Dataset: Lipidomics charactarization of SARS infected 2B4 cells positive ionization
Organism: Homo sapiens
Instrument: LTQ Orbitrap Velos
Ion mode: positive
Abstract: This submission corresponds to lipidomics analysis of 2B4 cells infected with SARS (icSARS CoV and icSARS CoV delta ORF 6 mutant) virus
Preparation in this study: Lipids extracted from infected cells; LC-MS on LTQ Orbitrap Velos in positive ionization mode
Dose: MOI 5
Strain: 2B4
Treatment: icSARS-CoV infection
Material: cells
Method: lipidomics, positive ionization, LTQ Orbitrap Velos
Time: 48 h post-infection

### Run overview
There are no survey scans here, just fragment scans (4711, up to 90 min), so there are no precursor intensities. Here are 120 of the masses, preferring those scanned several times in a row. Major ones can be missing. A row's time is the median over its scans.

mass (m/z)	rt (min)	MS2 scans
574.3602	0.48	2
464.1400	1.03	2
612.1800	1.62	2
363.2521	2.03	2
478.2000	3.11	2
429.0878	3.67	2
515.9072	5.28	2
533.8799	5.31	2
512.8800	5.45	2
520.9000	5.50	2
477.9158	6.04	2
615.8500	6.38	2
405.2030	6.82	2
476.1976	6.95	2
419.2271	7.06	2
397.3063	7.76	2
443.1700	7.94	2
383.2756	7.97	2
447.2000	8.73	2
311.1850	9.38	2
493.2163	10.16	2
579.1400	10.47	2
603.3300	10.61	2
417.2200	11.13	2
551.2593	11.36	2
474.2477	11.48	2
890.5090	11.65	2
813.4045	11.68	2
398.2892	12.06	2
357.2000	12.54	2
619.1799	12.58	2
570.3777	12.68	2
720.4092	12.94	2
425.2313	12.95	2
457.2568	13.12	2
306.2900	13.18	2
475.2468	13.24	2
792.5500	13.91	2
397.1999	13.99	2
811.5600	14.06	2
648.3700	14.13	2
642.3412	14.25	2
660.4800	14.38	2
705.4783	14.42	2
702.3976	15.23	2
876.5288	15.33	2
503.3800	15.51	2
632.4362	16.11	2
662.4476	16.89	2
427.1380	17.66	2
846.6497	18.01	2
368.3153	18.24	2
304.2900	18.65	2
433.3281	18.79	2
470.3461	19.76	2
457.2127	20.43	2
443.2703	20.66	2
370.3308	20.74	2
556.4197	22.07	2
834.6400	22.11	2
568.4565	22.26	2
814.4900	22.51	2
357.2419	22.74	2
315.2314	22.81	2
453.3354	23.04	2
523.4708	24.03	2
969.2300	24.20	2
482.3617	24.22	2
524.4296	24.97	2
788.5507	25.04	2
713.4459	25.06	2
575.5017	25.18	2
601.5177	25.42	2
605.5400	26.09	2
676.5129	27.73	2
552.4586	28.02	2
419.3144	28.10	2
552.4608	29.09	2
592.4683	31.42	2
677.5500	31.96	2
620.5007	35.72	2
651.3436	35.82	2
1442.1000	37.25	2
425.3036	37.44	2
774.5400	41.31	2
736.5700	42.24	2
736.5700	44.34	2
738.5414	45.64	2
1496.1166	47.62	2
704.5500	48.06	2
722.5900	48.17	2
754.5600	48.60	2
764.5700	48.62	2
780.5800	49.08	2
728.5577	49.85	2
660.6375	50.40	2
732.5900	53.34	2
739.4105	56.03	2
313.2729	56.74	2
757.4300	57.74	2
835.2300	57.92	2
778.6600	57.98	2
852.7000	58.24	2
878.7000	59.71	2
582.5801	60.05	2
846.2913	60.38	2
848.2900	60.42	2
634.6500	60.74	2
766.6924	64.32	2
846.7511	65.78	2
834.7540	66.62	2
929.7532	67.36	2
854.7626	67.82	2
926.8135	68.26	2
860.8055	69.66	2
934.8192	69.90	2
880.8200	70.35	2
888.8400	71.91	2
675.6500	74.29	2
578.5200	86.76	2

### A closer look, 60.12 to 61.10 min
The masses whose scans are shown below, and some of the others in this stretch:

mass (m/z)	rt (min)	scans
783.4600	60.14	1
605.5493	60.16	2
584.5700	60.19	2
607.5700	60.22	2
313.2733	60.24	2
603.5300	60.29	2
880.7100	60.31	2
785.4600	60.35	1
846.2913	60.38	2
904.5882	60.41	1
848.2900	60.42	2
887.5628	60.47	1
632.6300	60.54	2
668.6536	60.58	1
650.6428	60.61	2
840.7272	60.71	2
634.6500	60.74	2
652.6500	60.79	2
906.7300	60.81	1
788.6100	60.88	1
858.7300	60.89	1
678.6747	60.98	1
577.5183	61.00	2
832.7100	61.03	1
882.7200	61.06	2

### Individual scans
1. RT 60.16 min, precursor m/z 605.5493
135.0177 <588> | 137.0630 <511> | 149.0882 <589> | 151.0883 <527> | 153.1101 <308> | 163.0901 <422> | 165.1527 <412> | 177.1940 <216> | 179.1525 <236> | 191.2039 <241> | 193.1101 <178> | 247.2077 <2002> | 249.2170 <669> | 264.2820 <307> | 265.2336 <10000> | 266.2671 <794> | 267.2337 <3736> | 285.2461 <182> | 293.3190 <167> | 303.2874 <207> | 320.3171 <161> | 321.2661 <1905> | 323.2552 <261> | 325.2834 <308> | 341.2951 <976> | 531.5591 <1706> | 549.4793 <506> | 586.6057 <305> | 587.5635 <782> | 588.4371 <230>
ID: The ion is C39H73O4+. This scan alone may not settle the call.

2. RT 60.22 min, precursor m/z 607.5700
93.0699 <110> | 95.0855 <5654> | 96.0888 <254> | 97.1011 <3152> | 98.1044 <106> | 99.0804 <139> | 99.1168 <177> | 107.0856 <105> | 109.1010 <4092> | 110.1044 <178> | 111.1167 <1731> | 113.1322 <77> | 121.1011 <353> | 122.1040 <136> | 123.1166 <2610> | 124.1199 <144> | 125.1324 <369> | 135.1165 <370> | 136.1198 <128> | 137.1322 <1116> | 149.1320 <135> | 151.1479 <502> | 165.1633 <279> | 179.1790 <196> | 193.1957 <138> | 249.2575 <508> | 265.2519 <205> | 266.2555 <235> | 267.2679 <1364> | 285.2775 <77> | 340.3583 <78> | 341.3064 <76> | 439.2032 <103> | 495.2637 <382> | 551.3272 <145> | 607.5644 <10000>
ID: Low-mass fragments fit 151.1479 C11H19+, 137.1322 C10H17+, 135.1165 C10H15+, 125.1324 C9H17+, 123.1166 C9H15+, 121.1011 C9H13+, 111.1167 C8H15+, 109.1010 C8H13+, 97.1011 C7H13+, 95.0855 C7H11+.

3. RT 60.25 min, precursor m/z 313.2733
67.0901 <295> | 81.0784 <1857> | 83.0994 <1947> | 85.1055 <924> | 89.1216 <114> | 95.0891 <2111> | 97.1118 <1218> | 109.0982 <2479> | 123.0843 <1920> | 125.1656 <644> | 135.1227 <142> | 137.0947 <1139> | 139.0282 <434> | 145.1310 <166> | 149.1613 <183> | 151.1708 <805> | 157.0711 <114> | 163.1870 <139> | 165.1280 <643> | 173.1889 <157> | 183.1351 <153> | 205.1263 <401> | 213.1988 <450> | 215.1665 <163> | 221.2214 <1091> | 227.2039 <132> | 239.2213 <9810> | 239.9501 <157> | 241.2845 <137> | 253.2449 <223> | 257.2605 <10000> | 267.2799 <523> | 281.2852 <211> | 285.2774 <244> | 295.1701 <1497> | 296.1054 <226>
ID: Ion formula probably C19H37O3+. This scan alone may not settle the call. Much of the strong signal is not assigned to this ion.

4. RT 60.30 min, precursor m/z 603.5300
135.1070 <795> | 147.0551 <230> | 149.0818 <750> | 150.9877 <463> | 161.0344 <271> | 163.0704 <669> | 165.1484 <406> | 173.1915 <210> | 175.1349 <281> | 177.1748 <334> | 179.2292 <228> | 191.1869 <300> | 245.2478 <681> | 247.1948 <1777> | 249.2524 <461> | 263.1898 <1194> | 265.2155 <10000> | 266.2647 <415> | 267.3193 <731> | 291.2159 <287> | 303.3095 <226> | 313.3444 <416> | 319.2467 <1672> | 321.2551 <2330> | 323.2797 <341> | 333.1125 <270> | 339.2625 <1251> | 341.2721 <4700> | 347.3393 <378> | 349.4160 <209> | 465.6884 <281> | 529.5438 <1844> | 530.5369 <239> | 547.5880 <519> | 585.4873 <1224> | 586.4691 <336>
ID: Ion formula probably C39H71O4+. This scan alone may not settle the call.

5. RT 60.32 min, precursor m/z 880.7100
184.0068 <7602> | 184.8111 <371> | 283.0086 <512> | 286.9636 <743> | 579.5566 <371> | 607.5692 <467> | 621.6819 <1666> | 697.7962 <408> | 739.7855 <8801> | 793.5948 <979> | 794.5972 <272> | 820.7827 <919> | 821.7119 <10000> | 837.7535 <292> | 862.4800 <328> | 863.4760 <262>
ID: The ion is C52H99NO7P+. This scan alone may not settle the call.
Fragment ions:
  821.7119 = C51H98O5P+ loss of CHNO2

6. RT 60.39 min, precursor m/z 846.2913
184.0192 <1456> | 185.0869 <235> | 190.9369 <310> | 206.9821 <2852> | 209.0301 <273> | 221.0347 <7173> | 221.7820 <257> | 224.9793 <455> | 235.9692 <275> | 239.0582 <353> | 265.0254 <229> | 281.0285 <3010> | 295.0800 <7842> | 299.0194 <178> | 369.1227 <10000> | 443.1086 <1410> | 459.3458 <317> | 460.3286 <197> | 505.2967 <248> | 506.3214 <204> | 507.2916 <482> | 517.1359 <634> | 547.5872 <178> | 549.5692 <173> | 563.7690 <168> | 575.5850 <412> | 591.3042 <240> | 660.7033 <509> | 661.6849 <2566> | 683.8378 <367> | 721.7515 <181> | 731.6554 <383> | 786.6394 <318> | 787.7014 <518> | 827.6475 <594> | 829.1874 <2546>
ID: Reads as siloxane background ion. This scan alone may not settle the call.

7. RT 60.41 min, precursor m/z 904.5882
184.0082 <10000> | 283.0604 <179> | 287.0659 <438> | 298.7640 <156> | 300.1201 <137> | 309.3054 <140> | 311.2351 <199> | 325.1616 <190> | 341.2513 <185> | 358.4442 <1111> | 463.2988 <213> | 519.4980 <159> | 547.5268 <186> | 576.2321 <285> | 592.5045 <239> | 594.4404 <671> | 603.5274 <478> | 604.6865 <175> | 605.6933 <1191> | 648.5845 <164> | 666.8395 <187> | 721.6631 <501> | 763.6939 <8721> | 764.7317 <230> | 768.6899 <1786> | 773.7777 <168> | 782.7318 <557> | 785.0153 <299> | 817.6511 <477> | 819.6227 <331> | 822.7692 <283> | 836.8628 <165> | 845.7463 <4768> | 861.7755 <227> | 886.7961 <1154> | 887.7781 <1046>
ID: Ion formula probably C47H87NO13P+. Much of the strong signal is not assigned to this ion.

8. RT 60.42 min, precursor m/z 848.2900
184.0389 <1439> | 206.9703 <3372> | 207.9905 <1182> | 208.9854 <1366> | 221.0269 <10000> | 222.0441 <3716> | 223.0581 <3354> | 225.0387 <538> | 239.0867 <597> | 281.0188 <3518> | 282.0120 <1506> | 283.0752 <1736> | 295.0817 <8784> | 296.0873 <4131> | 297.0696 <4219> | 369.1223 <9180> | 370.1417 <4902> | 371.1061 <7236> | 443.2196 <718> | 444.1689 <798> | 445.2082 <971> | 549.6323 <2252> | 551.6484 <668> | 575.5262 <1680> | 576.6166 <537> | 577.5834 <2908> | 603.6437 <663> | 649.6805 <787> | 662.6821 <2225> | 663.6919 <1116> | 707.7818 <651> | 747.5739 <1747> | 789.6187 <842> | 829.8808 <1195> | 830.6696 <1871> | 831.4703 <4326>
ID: Reads as siloxane background ion. This scan alone may not settle the call.

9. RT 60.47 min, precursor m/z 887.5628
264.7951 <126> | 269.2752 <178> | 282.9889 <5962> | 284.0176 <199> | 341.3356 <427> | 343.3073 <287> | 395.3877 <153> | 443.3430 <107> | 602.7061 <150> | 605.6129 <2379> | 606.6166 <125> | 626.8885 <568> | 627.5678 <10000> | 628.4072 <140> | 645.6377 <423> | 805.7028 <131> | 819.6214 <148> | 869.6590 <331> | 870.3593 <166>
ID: Tentatively the lipid PI 38:4 (C47H83O13P, [M+H]+). This scan alone may not settle the call.
Fragment ions:
  627.5678 = C42H75O3+

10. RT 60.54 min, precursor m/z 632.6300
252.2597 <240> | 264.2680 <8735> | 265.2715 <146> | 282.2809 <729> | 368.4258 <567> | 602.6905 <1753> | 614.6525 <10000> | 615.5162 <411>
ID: Ion formula probably C42H82NO2+. This scan alone may not settle the call. Much of the strong signal is not assigned to this ion.

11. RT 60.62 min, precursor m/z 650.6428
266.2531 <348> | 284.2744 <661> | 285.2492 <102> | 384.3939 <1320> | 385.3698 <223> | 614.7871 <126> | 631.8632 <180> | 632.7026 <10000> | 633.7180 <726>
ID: Ion formula probably C42H84NO3+.

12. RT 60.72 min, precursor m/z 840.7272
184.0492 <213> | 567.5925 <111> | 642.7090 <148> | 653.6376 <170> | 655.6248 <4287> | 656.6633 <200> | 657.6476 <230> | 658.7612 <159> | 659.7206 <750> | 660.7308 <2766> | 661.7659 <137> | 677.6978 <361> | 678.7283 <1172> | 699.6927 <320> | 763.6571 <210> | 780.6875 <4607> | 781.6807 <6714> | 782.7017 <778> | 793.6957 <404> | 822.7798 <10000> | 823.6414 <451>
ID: Ion formula probably C50H98NO8+.

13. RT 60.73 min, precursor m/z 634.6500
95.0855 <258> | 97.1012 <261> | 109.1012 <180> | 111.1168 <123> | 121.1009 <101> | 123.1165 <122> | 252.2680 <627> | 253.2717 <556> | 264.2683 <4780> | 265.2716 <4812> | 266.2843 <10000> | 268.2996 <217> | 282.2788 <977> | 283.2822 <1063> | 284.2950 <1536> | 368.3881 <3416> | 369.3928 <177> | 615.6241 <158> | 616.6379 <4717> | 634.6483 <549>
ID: Ion formula probably C42H84NO2+.
Fragment ions:
  634.6483 = C42H84NO2+ (precursor)
  616.6379 = C42H82NO+ loss of H2O
  368.3881 = C24H50NO+
  284.2950 = C18H38NO+
  282.2788 = C18H36NO+
  266.2843 = C18H36N+
  264.2683 = C18H34N+
  252.2680 = C17H34N+
Possible structures for C42H83NO2 [M+H]+ (probability):
  N-[(E,2S,3R)-3-hydroxyoctadec-4-en-2-yl]tetracosanamide, CCCCCCCCCCCCCC=CC(O)C(C)NC(=O)CCCCCCCCCCCCCCCCCCCCCCC: 0.12
  CCCCCCCCCCCCCC=CC(O)CCNC(=O)CCCCCCCCCCCCCCCCCCCCCCC (in silico): 0.05
  CCCCCCCCCCCCCC=CCC(CO)NC(=O)CCCCCCCCCCCCCCCCCCCCCCC (in silico): 0.03
  something else: 0.80

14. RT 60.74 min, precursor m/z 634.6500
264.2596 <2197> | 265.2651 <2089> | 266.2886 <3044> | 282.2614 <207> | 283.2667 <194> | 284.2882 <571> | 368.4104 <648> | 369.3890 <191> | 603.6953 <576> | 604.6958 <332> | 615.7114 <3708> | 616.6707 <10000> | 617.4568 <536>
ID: Reads as inorganic or metal-containing ion. This scan alone may not settle the call.

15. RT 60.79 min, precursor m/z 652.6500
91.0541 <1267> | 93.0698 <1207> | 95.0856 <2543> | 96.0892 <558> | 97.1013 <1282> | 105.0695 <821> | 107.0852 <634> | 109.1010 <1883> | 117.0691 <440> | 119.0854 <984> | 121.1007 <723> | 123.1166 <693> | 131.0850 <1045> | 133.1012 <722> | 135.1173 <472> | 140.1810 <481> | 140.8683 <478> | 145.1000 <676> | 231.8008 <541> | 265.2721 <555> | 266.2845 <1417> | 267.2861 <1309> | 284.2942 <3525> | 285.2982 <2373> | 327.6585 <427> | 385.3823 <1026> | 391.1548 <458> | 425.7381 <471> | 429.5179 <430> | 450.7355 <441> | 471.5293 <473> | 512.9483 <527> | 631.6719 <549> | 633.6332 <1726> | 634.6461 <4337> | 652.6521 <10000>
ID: Low-mass fragments fit 135.1173 C10H15+, 133.1012 C10H13+, 131.0850 C10H11+, 123.1166 C9H15+, 121.1007 C9H13+, 119.0854 C9H11+, 117.0691 C9H9+, 109.1010 C8H13+, 107.0852 C8H11+, 105.0695 C8H9+, 97.1013 C7H13+, 95.0856 C7H11+, 93.0698 C7H9+, 91.0541 C7H7+. Often a marker: 91.0541 (benzyl or tropylium); isomers are possible.

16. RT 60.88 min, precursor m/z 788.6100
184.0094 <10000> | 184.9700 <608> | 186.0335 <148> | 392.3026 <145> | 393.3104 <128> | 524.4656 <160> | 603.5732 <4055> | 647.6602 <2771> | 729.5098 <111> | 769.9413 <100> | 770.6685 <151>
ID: Ion formula probably C44H87NO8P+. This scan alone may not settle the call.

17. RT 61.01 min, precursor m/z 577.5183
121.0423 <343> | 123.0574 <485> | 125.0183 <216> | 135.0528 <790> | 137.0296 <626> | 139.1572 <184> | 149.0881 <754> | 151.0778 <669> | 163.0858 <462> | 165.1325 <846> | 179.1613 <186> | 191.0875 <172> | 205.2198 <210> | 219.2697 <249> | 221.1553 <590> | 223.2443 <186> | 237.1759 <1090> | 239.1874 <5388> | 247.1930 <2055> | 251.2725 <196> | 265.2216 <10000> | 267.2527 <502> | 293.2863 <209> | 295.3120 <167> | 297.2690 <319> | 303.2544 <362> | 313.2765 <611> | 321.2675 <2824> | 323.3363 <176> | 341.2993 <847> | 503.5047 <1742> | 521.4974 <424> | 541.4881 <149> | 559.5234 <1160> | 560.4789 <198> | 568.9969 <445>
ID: The ion is C37H69O4+. This scan alone may not settle the call. Much of the strong signal is not assigned to this ion.

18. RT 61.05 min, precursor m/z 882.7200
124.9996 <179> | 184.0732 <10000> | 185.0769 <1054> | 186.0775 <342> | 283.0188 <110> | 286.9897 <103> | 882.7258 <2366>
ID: Likely the lipid PC O-44:4 (C52H98NO7P, [M+H]+). The selected precursor is its M+2 isotope peak.

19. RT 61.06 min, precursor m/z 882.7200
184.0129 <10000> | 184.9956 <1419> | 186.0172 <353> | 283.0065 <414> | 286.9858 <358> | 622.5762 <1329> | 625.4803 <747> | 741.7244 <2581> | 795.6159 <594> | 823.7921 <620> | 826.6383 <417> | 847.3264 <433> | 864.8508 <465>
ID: Tentatively the lipid PC O-44:4 (C52H98NO7P, [M+H]+). The selected precursor is its M+2 isotope peak.

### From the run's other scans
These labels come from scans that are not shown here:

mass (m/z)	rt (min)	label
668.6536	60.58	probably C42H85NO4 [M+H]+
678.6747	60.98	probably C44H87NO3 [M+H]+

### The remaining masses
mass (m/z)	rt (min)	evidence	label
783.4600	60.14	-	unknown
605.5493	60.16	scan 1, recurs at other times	probably C39H73O4+ (perhaps background, or a peak's tail)
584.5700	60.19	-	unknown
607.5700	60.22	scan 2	unknown
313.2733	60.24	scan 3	tentatively C19H37O3+ (the spectrum may be mixed)
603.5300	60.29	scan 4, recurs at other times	tentatively C39H71O4+ (perhaps background, or a peak's tail)
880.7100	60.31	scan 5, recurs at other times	probably C52H99NO7P+ (perhaps background, or a peak's tail)
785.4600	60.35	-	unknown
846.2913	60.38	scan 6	probably a siloxane background ion
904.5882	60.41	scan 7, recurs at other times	tentatively C47H87NO13P+ (the spectrum may be mixed) (perhaps background, or a peak's tail)
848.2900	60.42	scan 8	probably a siloxane background ion
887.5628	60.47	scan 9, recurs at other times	tentatively PI 38:4, C47H83O13P [M+H]+ (perhaps background, or a peak's tail)
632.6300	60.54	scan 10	tentatively C42H82NO2+ (the spectrum may be mixed)
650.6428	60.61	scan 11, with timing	probably [M+H-H2O]+ of the molecule that gives 668.6536 (C42H85NO4)
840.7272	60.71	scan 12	tentatively C50H98NO8+
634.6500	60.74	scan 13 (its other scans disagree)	tentatively C42H84NO2+
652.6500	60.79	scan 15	unknown
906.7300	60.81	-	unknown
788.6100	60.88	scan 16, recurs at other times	tentatively C44H87NO8P+ (perhaps background, or a peak's tail)
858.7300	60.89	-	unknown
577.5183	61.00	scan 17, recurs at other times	probably C37H69O4+ (the spectrum may be mixed) (perhaps background, or a peak's tail)
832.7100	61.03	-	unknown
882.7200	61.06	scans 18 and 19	perhaps an isotope peak of C52H99NO7P+

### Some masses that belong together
- At 60.58 min, 2 masses probably come from one molecule, C42H85NO4: 668.6536 [M+H]+ and 650.6428 [M+H-H2O]+.